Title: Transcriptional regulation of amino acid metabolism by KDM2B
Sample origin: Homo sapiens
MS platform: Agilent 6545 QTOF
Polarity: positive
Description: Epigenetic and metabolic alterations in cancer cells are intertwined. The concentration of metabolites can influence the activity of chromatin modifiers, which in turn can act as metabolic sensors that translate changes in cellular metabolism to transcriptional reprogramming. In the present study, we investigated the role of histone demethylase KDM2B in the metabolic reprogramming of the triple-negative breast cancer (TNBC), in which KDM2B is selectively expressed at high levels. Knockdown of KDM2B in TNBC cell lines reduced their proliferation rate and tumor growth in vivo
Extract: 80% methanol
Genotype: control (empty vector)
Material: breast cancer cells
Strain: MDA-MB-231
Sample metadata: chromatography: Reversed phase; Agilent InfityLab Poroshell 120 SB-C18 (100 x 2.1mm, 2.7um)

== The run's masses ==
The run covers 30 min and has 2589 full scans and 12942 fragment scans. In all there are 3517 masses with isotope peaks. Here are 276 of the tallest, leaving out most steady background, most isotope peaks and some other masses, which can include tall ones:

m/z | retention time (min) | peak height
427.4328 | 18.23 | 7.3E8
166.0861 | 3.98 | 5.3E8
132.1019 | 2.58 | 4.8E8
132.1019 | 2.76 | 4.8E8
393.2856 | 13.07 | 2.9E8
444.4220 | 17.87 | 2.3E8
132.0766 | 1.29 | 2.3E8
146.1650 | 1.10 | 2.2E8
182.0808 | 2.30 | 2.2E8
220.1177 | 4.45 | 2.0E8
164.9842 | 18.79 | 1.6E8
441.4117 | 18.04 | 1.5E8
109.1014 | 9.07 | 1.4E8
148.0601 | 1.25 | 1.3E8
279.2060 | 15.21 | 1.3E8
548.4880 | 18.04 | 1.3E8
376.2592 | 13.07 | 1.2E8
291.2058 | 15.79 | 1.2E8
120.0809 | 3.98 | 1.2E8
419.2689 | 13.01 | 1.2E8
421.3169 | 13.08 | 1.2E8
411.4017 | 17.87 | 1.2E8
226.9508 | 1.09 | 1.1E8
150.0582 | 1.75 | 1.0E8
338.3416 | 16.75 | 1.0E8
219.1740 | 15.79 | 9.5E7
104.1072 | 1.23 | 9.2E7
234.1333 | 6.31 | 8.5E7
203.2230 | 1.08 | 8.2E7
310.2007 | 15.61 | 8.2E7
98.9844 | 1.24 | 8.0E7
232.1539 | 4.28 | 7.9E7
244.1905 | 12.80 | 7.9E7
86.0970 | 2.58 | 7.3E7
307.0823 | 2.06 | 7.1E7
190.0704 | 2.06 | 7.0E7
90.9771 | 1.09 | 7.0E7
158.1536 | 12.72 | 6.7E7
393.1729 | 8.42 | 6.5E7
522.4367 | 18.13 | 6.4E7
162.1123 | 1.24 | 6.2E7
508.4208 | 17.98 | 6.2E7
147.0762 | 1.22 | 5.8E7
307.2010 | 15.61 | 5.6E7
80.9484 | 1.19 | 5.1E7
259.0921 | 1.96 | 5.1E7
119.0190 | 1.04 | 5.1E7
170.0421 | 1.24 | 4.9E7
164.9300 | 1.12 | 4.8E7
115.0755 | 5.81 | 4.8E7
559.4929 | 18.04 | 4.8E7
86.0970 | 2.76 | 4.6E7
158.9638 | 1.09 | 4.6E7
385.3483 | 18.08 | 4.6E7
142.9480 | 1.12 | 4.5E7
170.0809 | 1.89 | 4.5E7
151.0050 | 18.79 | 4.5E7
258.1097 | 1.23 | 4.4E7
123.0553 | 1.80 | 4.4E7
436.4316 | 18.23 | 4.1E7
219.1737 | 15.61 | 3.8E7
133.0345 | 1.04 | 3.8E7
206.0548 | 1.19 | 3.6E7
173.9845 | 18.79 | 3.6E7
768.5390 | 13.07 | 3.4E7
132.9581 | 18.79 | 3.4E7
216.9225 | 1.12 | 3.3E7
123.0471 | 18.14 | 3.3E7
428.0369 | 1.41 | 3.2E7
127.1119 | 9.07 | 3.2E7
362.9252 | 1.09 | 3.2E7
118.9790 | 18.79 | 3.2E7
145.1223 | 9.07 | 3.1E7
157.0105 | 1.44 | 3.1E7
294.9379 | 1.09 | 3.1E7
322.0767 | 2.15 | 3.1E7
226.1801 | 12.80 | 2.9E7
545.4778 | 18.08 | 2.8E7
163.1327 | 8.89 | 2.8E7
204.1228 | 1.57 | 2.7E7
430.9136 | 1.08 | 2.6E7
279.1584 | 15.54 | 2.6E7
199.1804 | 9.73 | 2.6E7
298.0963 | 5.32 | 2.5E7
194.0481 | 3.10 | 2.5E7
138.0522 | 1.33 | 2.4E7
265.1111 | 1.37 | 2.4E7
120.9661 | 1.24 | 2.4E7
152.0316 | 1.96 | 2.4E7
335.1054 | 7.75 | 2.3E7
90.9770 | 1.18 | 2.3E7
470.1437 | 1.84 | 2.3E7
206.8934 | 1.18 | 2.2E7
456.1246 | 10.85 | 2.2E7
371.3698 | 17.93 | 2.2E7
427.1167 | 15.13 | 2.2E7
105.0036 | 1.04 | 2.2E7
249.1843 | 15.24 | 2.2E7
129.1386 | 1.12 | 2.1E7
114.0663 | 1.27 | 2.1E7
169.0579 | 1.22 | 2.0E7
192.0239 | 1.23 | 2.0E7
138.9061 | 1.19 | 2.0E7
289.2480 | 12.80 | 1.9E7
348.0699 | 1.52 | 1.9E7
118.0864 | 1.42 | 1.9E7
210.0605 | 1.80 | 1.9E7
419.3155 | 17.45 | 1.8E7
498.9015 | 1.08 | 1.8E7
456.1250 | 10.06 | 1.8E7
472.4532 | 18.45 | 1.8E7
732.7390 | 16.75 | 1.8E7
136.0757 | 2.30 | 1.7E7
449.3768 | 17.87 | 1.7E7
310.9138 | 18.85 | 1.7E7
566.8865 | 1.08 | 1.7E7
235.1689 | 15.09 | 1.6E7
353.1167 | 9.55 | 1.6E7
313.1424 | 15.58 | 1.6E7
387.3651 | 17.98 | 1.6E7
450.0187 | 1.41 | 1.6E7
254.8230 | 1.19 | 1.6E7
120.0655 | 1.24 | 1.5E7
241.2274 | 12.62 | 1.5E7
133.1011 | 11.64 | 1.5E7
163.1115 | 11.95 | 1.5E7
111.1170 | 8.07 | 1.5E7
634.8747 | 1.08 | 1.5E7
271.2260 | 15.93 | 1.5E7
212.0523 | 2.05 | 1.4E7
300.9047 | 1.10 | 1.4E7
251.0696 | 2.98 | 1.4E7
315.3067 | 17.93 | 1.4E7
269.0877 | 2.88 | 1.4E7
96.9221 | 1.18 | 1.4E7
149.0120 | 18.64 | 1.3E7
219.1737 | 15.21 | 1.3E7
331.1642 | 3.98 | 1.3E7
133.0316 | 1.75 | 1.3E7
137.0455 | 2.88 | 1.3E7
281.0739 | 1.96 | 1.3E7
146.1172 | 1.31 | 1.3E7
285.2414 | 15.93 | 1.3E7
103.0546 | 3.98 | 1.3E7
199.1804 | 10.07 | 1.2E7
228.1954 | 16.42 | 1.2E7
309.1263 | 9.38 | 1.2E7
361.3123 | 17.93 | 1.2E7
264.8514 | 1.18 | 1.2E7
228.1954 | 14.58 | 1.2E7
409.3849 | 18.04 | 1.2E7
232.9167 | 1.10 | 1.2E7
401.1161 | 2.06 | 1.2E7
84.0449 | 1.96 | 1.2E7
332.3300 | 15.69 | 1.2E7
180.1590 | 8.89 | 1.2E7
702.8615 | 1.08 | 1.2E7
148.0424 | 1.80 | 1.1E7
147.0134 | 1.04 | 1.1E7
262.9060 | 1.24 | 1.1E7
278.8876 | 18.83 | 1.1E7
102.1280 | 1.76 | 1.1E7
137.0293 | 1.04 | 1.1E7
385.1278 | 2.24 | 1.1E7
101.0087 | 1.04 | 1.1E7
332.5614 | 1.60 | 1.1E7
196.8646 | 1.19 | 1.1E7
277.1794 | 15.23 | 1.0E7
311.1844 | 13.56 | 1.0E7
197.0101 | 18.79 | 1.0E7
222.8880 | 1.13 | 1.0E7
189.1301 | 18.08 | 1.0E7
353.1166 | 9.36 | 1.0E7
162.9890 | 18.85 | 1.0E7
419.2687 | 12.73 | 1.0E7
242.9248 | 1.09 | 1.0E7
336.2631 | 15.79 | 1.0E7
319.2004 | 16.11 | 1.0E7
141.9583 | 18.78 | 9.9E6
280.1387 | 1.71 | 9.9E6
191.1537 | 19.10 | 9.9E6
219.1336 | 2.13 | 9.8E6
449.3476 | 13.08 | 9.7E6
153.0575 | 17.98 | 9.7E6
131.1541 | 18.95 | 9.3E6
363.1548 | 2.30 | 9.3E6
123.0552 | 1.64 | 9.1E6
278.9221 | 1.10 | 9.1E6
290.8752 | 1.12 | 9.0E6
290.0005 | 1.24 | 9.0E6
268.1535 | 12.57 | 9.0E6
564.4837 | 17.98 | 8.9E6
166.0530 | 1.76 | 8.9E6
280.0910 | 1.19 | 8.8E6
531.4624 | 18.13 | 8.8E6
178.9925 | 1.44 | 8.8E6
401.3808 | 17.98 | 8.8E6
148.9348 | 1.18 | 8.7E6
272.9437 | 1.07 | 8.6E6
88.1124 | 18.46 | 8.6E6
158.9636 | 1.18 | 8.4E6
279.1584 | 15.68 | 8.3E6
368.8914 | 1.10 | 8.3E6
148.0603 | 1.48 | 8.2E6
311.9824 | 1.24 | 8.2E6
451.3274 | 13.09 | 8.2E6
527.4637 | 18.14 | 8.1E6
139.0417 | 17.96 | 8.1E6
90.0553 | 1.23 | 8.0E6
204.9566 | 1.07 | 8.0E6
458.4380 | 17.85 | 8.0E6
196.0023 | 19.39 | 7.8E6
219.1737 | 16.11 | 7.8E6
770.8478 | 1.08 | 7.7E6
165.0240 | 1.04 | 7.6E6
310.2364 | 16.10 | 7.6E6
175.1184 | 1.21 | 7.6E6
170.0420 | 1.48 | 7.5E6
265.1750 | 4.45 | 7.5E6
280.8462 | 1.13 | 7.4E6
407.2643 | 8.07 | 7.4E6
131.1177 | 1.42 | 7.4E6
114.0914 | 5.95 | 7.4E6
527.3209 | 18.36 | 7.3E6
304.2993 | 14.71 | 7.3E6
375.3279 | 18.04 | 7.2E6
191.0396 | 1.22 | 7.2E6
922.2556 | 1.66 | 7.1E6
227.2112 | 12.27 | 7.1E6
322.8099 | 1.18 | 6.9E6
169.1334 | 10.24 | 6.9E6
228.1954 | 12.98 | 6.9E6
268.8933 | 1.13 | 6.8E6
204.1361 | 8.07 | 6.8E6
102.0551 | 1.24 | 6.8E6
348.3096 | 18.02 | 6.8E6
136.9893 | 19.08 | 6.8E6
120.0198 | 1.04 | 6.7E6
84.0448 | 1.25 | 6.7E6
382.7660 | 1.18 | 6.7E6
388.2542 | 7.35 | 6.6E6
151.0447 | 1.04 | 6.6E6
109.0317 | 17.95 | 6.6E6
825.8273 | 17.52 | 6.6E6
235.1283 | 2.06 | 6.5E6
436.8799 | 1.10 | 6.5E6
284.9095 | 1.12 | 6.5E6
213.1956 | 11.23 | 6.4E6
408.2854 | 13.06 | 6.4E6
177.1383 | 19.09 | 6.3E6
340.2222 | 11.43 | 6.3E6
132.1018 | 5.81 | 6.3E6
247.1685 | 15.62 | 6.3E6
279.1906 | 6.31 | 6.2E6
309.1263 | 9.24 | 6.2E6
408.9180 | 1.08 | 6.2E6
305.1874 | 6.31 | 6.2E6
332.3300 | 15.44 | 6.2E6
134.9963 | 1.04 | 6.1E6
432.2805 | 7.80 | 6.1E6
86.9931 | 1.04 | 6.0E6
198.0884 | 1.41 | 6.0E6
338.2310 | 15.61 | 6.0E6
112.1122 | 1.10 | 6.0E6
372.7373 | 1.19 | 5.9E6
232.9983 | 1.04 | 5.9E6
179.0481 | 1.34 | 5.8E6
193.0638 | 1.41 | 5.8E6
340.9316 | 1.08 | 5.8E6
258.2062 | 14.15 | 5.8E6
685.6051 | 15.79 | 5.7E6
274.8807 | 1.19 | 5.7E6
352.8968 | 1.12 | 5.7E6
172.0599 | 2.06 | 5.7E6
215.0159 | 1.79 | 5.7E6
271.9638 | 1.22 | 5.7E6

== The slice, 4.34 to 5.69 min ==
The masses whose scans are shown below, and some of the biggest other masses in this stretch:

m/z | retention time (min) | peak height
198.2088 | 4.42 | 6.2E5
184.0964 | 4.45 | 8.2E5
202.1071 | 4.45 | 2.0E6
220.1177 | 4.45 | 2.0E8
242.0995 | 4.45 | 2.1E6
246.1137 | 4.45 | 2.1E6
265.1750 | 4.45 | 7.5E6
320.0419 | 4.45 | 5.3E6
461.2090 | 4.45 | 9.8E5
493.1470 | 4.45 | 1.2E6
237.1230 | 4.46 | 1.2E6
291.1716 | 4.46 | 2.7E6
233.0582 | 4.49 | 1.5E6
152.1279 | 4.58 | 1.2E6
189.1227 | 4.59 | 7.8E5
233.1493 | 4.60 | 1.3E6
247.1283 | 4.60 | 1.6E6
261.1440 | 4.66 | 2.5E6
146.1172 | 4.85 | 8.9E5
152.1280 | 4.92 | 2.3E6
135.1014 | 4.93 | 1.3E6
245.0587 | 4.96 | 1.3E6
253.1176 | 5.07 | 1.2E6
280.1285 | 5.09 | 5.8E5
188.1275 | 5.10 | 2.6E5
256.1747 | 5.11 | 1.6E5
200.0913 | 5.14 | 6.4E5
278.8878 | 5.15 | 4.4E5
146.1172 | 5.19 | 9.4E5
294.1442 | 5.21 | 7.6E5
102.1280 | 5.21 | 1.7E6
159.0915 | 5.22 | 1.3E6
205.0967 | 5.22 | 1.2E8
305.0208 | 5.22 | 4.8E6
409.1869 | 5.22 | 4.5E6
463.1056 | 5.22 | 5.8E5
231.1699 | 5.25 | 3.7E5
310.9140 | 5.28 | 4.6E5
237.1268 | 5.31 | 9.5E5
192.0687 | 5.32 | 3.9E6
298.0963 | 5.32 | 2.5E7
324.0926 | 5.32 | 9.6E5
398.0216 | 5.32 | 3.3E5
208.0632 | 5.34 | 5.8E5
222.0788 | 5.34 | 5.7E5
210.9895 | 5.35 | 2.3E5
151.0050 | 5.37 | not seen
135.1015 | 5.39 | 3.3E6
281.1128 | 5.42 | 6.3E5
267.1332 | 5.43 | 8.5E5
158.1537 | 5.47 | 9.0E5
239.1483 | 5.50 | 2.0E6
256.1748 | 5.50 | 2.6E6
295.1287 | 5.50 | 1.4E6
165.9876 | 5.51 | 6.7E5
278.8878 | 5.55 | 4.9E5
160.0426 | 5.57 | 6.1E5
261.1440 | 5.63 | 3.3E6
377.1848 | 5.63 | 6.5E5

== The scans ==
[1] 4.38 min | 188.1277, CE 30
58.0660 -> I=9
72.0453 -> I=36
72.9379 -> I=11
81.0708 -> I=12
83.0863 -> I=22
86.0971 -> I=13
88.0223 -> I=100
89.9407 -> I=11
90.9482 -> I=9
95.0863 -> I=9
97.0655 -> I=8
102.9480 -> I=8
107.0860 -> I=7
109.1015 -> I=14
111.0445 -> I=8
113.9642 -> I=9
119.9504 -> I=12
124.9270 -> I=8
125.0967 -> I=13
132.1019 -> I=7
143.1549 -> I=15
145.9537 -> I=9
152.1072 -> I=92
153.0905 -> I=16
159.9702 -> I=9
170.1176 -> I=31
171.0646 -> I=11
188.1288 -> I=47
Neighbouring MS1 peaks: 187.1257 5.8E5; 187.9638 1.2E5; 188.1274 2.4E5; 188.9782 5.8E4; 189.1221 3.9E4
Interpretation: The ion is C9H18NO3+.
Assigned peaks:
  58.0660: C3H8N+
  72.0453: C3H6NO+
  81.0708: C6H9+
  83.0863: C6H11+
  86.0971: C5H12N+
  95.0863: C7H11+ (C2H7NO3 lost)
  97.0655: C6H9O+ (C3H9NO2 lost)
  107.0860: C8H11+
  109.1015: C8H13+ (CH5NO3 lost)
  111.0445: C6H7O2+
  125.0967: C8H13O+ (CH5NO2 lost)
  132.1019: C6H14NO2+ (C3H4O lost)
  152.1072: C9H14NO+ (2 H2O lost)
  170.1176: C9H16NO2+ (H2O lost)
  188.1288: precursor

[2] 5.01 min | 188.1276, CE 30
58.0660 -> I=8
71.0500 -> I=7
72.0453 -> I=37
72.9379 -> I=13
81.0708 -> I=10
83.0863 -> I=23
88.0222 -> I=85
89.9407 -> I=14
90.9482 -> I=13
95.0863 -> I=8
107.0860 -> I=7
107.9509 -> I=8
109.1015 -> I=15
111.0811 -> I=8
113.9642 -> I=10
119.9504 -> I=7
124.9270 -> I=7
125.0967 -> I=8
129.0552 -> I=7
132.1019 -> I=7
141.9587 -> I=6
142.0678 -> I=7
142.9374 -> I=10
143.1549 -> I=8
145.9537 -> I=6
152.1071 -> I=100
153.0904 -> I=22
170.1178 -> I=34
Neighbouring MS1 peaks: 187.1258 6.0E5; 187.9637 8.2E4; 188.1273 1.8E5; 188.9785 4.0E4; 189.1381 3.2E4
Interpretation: The ion is C9H18NO3+.
Assigned peaks:
  58.0660: C3H8N+
  71.0500: C4H7O+
  72.0453: C3H6NO+
  81.0708: C6H9+
  83.0863: C6H11+
  95.0863: C7H11+ (C2H7NO3 lost)
  107.0860: C8H11+
  109.1015: C8H13+ (CH5NO3 lost)
  111.0811: C7H11O+ (C2H7NO2 lost)
  125.0967: C8H13O+ (CH5NO2 lost)
  129.0552: C6H9O3+ (C3H9N lost)
  132.1019: C6H14NO2+ (C3H4O lost)
  152.1071: C9H14NO+ (2 H2O lost)
  170.1178: C9H16NO2+ (H2O lost)

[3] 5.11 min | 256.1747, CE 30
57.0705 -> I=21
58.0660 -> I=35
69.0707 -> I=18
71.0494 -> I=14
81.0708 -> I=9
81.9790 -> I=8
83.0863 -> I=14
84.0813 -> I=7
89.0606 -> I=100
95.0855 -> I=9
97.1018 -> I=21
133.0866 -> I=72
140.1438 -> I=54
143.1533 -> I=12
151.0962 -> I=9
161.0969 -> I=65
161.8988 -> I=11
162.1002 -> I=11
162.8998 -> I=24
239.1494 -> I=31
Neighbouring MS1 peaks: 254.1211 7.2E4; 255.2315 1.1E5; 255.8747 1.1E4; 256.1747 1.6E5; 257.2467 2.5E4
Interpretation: The ion is C10H26NO6+. Class: Organooxygen compounds.
Assigned peaks:
  57.0705: C4H9+
  69.0707: C5H9+
  71.0494: C4H7O+
  81.0708: C6H9+
  83.0863: C6H11+
  89.0606: C4H9O2+
  95.0855: C7H11+
  97.1018: C7H13+
  133.0866: C6H13O3+
  151.0962: C6H15O4+
  239.1494: C10H23O6+ (NH3 lost)

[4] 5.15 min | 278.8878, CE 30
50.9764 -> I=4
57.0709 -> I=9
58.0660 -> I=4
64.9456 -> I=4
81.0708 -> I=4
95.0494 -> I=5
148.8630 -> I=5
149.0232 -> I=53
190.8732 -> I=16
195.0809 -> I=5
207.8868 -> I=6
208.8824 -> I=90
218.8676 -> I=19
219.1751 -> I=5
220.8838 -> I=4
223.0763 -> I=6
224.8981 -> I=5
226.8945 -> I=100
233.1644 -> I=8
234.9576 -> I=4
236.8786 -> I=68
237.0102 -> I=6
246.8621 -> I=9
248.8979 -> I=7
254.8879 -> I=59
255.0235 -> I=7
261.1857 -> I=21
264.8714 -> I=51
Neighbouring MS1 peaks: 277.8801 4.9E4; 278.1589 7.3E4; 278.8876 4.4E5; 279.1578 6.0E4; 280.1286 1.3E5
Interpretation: Reads as inorganic or metal-containing ion.

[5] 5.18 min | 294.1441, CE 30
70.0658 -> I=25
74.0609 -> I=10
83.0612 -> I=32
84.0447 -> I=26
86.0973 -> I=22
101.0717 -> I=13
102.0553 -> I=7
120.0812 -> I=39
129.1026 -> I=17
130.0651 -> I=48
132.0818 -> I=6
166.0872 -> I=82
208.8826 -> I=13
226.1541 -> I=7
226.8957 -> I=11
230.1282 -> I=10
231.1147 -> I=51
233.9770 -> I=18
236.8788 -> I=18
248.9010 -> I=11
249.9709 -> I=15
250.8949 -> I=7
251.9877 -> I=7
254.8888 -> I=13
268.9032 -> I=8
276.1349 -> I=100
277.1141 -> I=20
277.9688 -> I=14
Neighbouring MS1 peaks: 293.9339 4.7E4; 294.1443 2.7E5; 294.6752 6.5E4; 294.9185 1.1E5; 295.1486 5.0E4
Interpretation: Ion C14H20N3O4+, likely [M+H]+ of C14H19N3O4; structure open.
Assigned peaks:
  70.0658: C4H8N+
  74.0609: C3H8NO+
  83.0612: C4H7N2+
  84.0447: C4H6NO+
  86.0973: C5H12N+
  101.0717: C4H9N2O+
  102.0553: C4H8NO2+
  120.0812: C8H10N+
  129.1026: C6H13N2O+
  130.0651: C9H8N+
  132.0818: C9H10N+
  166.0872: C9H12NO2+
  231.1147: C13H15N2O2+ (CH5NO2 lost)
  276.1349: C14H18N3O3+ (H2O lost)
Possible structures for C14H19N3O4 [M+H]+ (probability):
  Gln-Phe, NC(=O)CCC(N)C(=O)NC(Cc1ccccc1)C(=O)O, p=0.49
  none of these, p=0.51

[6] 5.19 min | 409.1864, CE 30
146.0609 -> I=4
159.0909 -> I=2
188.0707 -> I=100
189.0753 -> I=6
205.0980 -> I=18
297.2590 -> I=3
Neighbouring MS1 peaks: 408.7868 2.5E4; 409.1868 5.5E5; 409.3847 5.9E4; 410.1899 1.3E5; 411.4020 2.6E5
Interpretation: The ion is C22H25N4O4+.
Assigned peaks:
  146.0609: C9H8NO+
  188.0707: C11H10NO2+
  205.0980: C11H13N2O2+

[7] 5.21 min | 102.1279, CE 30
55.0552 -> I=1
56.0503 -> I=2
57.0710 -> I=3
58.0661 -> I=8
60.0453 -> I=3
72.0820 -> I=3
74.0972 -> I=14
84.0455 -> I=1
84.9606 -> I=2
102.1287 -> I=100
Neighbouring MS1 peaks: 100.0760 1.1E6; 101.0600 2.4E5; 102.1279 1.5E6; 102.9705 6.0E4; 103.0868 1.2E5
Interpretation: Ion formula probably C6H16N+.
Assigned peaks:
  55.0552: C4H7+
  57.0710: C4H9+ (C2H7N lost)
  58.0661: C3H8N+ (C3H8 lost)
  72.0820: C4H10N+ (C2H6 lost)
  74.0972: C4H12N+ (C2H4 lost)
  102.1287: precursor
Possible structures for C6H15N [M+H]+ (probability):
  Triethylamine, CCN(CC)CC, p=0.39
  none of these, p=0.61

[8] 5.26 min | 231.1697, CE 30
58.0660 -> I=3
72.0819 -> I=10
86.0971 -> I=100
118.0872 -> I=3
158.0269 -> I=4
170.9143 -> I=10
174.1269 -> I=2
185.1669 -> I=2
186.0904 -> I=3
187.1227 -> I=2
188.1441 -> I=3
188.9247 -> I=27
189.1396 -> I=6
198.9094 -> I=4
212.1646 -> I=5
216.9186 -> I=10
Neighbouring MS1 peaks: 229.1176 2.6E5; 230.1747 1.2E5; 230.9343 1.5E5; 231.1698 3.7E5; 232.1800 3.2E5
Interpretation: Ion C11H23N2O3+, likely [M+H]+ of C11H22N2O3; structure open.
Assigned peaks:
  72.0819: C4H10N+
  86.0971: C5H12N+
Possible structures for C11H22N2O3 [M+H]+ (probability):
  Leucylvaline, CC(C)CC(N)C(=O)NC(C(=O)O)C(C)C, p=0.22
  CCCCNCC(=O)NC(C(=O)O)C(C)C, p=0.08
  none of these, p=0.70

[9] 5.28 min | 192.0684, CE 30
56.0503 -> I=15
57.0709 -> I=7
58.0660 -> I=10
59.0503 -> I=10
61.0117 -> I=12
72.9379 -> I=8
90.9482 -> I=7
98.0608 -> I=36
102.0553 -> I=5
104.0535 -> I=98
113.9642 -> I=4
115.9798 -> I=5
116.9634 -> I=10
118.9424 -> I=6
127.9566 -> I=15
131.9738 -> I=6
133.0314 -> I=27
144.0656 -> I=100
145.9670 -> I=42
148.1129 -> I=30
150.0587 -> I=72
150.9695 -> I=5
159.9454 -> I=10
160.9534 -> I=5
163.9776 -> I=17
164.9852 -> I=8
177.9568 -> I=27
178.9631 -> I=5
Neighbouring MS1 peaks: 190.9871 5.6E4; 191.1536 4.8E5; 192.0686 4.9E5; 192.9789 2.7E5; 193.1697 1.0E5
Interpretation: [M+H]+ of C7H13NO3S, probably N-acetyl-dl-methionine, CSCCC(NC(C)=O)C(=O)O. A better scan would help confirm this.
Assigned peaks:
  56.0503: C3H6N+
  57.0709: C4H9+
  58.0660: C3H8N+
  59.0503: C3H7O+
  61.0117: C2H5S+
  98.0608: C5H8NO+ (C2H6O2S lost)
  102.0553: C4H8NO2+ (C3H6OS lost)
  104.0535: C4H10NS+ (C3H4O3 lost)
  133.0314: C5H9O2S+ (C2H5NO lost)
  144.0656: C6H10NO3+ (CH4S lost)
  150.0587: C5H12NO2S+ (C2H2O lost)
Possible structures for C7H13NO3S [M+H]+ (probability):
  N-acetyl-dl-methionine, CSCCC(NC(C)=O)C(=O)O, p=0.85
  none of these, p=0.15

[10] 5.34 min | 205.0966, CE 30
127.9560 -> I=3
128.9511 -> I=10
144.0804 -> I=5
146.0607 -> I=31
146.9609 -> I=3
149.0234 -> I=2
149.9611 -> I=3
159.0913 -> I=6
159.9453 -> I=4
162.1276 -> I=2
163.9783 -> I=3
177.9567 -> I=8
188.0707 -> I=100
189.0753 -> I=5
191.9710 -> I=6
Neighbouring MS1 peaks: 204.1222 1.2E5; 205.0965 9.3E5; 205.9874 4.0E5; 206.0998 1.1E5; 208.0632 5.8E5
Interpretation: Tentatively Tryptophan, NC(Cc1c[nH]c2ccccc12)C(=O)O (C11H12N2O2, [M+H]+). A better scan would help confirm this.
Assigned peaks:
  144.0804: C10H10N+ (CH3NO2 lost)
  146.0607: C9H8NO+ (C2H5NO lost)
  188.0707: C11H10NO2+ (NH3 lost)
Possible structures for C11H12N2O2 [M+H]+ (probability):
  Tryptophan, NC(Cc1c[nH]c2ccccc12)C(=O)O, p=0.70
  2-(1H-indol-3-ylmethylamino)acetic acid, O=C(O)CNCc1c[nH]c2ccccc12, p=0.04
  none of these, p=0.26

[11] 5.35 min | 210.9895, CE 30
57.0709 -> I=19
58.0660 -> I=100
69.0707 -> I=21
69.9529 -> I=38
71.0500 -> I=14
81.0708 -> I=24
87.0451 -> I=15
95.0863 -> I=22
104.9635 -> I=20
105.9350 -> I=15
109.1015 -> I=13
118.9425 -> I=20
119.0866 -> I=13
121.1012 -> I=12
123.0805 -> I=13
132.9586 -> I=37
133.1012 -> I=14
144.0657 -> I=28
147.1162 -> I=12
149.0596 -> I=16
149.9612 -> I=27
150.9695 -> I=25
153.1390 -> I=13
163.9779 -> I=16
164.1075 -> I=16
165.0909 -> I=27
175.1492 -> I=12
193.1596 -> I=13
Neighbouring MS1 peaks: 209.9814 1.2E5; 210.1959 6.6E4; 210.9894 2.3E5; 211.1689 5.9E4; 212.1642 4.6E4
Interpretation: Losses from the precursor: C2H4O2 to 150.9695. Low-mass fragments fit 71.0500 C4H7O+.

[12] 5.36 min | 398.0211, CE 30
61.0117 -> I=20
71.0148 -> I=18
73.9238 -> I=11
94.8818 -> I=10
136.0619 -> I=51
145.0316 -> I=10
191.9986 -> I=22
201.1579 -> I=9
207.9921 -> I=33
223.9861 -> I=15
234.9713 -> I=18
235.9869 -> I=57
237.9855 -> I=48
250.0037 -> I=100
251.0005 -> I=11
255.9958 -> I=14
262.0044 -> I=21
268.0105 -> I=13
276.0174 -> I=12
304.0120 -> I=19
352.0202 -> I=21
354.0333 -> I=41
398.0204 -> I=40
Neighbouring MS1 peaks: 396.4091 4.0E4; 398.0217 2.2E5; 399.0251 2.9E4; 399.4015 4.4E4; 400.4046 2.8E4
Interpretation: Losses from the precursor: CO2 to 354.0333. Low-mass fragments fit 136.0619 C5H6N5+.

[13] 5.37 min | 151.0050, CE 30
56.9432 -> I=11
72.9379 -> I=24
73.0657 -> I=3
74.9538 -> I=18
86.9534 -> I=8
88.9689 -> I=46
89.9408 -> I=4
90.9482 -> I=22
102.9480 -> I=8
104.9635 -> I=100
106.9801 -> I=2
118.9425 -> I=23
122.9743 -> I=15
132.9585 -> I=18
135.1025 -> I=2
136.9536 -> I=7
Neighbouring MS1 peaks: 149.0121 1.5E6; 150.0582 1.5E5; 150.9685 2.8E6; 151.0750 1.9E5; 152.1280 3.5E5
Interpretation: Reads as inorganic or metal-containing ion.

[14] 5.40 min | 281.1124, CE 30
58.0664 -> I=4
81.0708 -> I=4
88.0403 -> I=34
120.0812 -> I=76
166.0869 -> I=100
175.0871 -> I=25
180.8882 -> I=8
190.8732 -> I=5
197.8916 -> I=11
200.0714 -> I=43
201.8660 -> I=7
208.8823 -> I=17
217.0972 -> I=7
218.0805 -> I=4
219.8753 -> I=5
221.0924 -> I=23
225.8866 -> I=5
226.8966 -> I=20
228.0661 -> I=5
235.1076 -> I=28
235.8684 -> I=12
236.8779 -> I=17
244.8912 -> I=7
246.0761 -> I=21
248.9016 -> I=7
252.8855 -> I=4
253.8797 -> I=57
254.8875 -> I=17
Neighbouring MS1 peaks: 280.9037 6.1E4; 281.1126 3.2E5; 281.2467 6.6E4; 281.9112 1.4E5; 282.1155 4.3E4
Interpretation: Likely Asp-Phe, NC(CC(=O)O)C(=O)NC(Cc1ccccc1)C(=O)O or a close isomer (C13H16N2O5, [M+H]+).
Assigned peaks:
  81.0708: C6H9+
  88.0403: C3H6NO2+
  120.0812: C8H10N+
  166.0869: C9H12NO2+
  175.0871: C10H11N2O+
  200.0714: C12H10NO2+
  217.0972: C12H13N2O2+ (CH2O2 + H2O lost)
  221.0924: C11H13N2O3+ (C2H4O2 lost)
  228.0661: C13H10NO3+ (2 H2O + NH3 lost)
  246.0761: C13H12NO4+ (H2O + NH3 lost)

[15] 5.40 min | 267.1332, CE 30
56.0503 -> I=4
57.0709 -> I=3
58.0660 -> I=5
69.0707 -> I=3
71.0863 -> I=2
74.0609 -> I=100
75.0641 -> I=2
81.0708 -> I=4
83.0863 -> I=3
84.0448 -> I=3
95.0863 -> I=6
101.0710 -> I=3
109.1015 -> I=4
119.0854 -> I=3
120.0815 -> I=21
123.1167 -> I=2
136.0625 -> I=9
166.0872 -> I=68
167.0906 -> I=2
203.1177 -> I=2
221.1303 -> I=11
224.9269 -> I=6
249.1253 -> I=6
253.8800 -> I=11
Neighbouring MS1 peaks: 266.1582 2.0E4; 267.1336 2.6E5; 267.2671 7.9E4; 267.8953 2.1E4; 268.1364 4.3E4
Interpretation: Neutral formula C13H18N2O4 ([M+H]+); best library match H-Thr-Phe-OH, SMILES CC(O)C(N)C(=O)NC(Cc1ccccc1)C(=O)O.
Assigned peaks:
  56.0503: C3H6N+
  58.0660: C3H8N+
  74.0609: C3H8NO+
  84.0448: C4H6NO+
  101.0710: C4H9N2O+
  120.0815: C8H10N+ phenylalanine immonium
  166.0872: C9H12NO2+
  221.1303: C12H17N2O2+ (CH2O2 lost)
  249.1253: C13H17N2O3+ (H2O lost)

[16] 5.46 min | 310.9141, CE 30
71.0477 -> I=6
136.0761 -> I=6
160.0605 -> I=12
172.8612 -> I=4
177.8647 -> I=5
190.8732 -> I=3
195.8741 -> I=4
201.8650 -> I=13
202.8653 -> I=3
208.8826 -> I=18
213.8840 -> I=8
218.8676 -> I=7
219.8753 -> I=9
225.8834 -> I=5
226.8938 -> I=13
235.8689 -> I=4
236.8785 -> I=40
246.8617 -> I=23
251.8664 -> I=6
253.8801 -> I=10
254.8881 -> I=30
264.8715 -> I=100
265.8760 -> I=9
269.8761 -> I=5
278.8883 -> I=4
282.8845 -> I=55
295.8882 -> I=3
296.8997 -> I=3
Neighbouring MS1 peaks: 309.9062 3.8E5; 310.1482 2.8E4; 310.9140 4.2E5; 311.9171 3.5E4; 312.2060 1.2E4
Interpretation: Reads as inorganic or metal-containing ion.

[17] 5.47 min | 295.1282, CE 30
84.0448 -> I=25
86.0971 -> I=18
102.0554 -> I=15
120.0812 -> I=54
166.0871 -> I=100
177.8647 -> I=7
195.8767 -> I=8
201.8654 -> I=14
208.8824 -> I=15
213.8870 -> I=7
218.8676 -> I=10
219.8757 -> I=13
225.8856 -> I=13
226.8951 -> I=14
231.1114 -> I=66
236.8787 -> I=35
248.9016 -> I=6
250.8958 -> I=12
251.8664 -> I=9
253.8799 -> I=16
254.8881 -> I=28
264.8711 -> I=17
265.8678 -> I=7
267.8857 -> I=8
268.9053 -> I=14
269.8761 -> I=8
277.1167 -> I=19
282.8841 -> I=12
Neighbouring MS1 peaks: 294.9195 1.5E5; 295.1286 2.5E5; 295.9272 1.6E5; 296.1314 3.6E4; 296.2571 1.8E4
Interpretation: [M+H]+ of C14H18N2O5; a weak lead is 4-amino-4-[(1-carboxy-2-phenylethyl)carbamoyl]butanoic acid, NC(CCC(=O)O)C(=O)NC(Cc1ccccc1)C(=O)O or something close to it. Class: Carboxylic acids and derivatives. The spectrum may be mixed.
Assigned peaks:
  84.0448: C4H6NO+
  86.0971: C5H12N+
  102.0554: C4H8NO2+
  120.0812: C8H10N+
  166.0871: C9H12NO2+
Possible structures for C14H18N2O5 [M+H]+ (probability):
  4-amino-4-[(1-carboxy-2-phenylethyl)carbamoyl]butanoic acid, NC(CCC(=O)O)C(=O)NC(Cc1ccccc1)C(=O)O, p=0.22
  Glutamylphenylalanine, NC(CCC(=O)NC(Cc1ccccc1)C(=O)O)C(=O)O, p=0.07
  none of these, p=0.71

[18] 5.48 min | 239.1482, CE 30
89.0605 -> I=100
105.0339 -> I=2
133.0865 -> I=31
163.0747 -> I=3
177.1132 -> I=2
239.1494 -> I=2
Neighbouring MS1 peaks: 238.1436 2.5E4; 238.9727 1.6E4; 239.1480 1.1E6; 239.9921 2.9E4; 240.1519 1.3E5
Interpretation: The ion is C10H23O6+.
Assigned peaks:
  89.0605: C4H9O2+
  133.0865: C6H13O3+
  239.1494: precursor

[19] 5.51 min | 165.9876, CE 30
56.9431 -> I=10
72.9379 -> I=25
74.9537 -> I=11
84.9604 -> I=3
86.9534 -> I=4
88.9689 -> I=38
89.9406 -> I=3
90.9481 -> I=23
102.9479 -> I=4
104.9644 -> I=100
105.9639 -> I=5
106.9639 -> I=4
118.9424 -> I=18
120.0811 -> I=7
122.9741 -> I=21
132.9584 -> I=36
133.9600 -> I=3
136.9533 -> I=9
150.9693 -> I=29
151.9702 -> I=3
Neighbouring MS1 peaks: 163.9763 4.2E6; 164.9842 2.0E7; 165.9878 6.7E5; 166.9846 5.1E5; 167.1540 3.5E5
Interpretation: Reads as inorganic or metal-containing ion.

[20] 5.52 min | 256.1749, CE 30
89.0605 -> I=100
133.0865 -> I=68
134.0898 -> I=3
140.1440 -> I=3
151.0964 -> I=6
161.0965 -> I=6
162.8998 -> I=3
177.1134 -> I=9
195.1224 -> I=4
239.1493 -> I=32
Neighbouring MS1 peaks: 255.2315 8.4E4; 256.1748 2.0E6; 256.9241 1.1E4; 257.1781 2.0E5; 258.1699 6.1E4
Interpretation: pentaethylene glycol, OCCOCCOCCOCCOCCO; C10H22O6, [M+NH4]+. No standard was run.
Assigned peaks:
  89.0605: C4H9O2+
  133.0865: C6H13O3+
  151.0964: C6H15O4+
  177.1134: C8H17O4+
  239.1493: C10H23O6+ (NH3 lost)
Possible structures for C10H22O6 [M+NH4]+ (probability):
  pentaethylene glycol, OCCOCCOCCOCCOCCO, p=0.90
  none of these, p=0.10

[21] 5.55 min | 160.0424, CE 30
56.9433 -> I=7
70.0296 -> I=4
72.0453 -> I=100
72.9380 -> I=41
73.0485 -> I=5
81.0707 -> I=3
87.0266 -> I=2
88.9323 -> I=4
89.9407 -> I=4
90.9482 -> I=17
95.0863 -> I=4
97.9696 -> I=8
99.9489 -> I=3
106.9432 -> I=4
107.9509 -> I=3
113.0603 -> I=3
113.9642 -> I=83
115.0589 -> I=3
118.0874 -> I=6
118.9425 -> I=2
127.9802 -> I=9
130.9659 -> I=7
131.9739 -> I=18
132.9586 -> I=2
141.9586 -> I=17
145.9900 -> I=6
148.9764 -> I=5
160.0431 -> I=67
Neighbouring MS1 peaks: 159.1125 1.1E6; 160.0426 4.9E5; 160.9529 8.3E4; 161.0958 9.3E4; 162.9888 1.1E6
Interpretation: Ion formula probably C6H10NO2S+.

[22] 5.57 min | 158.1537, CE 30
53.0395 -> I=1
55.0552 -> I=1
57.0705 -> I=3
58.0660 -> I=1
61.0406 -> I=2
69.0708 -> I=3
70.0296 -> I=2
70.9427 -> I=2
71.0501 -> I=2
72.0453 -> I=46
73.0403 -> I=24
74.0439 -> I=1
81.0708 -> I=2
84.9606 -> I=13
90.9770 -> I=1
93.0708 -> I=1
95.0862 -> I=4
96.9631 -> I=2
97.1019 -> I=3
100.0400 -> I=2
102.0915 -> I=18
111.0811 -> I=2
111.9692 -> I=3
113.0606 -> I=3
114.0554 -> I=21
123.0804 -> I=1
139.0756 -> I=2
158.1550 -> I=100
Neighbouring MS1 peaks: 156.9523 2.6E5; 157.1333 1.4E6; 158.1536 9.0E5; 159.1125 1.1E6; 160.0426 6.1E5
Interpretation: Ion C9H20NO+, likely [M+H]+ of C9H19NO; structure open.
Assigned peaks:
  57.0705: C4H9+
  69.0708: C5H9+ (C4H11NO lost)
  71.0501: C4H7O+ (C5H13N lost)
  72.0453: C3H6NO+ (C6H14 lost)
  81.0708: C6H9+
  95.0862: C7H11+
  97.1019: C7H13+ (C2H7NO lost)
  102.0915: C5H12NO+ (C4H8 lost)
  158.1550: precursor

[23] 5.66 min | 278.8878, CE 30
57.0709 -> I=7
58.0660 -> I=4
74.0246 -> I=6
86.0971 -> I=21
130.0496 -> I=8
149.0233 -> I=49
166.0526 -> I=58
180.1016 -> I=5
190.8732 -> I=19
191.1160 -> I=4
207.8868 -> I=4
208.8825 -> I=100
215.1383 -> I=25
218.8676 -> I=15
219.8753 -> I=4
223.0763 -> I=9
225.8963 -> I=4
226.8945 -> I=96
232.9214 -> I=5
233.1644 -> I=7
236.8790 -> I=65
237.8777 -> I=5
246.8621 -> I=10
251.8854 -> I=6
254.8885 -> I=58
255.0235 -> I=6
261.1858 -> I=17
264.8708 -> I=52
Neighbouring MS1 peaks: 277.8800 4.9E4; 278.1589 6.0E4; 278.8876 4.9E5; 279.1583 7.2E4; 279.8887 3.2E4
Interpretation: Reads as inorganic or metal-containing ion.

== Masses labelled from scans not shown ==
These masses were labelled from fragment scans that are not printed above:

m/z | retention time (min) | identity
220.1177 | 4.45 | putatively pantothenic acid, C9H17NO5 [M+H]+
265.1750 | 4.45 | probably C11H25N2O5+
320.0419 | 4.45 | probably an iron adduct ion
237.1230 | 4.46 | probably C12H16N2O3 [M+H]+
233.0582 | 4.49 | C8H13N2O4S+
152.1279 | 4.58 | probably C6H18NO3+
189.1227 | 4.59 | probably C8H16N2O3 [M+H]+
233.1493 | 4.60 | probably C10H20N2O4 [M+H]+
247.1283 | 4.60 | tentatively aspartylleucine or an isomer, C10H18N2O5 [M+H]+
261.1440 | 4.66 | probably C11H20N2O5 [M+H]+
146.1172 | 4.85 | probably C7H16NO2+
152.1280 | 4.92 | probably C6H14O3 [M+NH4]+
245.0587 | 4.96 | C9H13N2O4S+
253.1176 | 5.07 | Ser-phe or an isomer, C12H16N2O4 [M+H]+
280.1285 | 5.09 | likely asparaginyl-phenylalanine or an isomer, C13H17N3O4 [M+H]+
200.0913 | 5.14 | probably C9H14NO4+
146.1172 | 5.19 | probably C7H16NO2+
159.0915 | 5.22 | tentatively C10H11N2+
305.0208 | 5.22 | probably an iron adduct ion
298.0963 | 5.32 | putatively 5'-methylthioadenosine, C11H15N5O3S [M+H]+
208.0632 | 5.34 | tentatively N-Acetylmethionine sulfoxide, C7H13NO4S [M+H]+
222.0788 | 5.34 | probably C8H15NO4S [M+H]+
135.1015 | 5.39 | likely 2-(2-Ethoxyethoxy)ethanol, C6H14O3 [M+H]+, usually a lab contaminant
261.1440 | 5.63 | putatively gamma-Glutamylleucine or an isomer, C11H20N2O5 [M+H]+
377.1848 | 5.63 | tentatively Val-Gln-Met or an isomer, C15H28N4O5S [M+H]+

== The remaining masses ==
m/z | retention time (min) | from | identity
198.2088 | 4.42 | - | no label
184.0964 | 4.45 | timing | probably [M+H-2H2O]+ of the molecule that gives 220.1177 (putatively pantothenic acid)
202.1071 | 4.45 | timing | probably [M+H-H2O]+ of the molecule that gives 220.1177 (putatively pantothenic acid)
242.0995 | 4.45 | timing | probably [M+Na]+ of the molecule that gives 220.1177 (putatively pantothenic acid)
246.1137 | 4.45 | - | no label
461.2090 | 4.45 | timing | probably [2M+Na]+ of the molecule that gives 220.1177 (putatively pantothenic acid)
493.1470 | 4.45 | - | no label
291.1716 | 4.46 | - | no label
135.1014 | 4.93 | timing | probably [M+H]+ of the molecule that gives 152.1280 (C6H14O3)
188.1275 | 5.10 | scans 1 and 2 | C9H18NO3+
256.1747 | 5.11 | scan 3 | C10H26NO6+
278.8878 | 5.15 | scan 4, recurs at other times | probably an inorganic or metal-containing ion (perhaps background, or a peak's tail)
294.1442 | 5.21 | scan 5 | probably C14H19N3O4 [M+H]+
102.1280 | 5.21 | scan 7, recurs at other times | tentatively C6H16N+ (perhaps background, or a peak's tail)
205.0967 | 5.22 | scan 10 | tentatively Tryptophan, C11H12N2O2 [M+H]+
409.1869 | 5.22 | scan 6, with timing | probably [2M+H]+ of the molecule that gives 205.0967 (tentatively Tryptophan)
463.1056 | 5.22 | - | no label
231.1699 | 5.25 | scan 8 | probably C11H22N2O3 [M+H]+
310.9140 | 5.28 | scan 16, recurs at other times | probably an inorganic or metal-containing ion (perhaps background, or a peak's tail)
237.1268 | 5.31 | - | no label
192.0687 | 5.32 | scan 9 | likely N-acetyl-dl-methionine, C7H13NO3S [M+H]+
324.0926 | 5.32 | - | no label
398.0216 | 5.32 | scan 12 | no label
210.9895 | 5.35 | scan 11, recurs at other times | no label (perhaps background, or a peak's tail)
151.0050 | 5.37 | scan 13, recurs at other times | probably an inorganic or metal-containing ion (not in the survey scan, so doubtful) (perhaps background, or a peak's tail)
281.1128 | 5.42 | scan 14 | likely Asp-Phe or an isomer, C13H16N2O5 [M+H]+
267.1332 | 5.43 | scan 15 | putatively H-Thr-Phe-OH, C13H18N2O4 [M+H]+
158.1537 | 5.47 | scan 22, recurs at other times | probably C9H19NO [M+H]+ (perhaps background, or a peak's tail)
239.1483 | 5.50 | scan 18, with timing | probably [M+H]+ of the molecule that gives 256.1748 (pentaethylene glycol), usually a lab contaminant
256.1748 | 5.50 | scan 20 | pentaethylene glycol, C10H22O6 [M+NH4]+, usually a lab contaminant
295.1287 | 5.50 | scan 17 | tentatively 4-amino-4-[(1-carboxy-2-phenylethyl)carbamoyl]butanoic acid or an isomer, C14H18N2O5 [M+H]+ (the spectrum may be mixed)
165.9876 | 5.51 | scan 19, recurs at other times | probably an inorganic or metal-containing ion (perhaps background, or a peak's tail)
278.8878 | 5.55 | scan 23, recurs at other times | probably an inorganic or metal-containing ion (perhaps background, or a peak's tail)
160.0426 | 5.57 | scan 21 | tentatively C6H10NO2S+

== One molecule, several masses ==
- At 4.45 min, 5 masses probably come from one molecule, putatively pantothenic acid (C9H17NO5): 220.1177 [M+H]+, 242.0995 [M+Na]+, 202.1071 [M+H-H2O]+, 184.0964 [M+H-2H2O]+ and 461.2090 [2M+Na]+.
- At 4.92 min, 2 masses probably come from one molecule, C6H14O3: 152.1280 [M+NH4]+ and 135.1014 [M+H]+.
- At 5.22 min, 2 masses probably come from one molecule, tentatively Tryptophan (C11H12N2O2): 205.0967 [M+H]+ and 409.1869 [2M+H]+.
- At 5.50 min, 2 masses probably come from one molecule, pentaethylene glycol (C10H22O6), usually a lab contaminant: 256.1748 [M+NH4]+ and 239.1483 [M+H]+.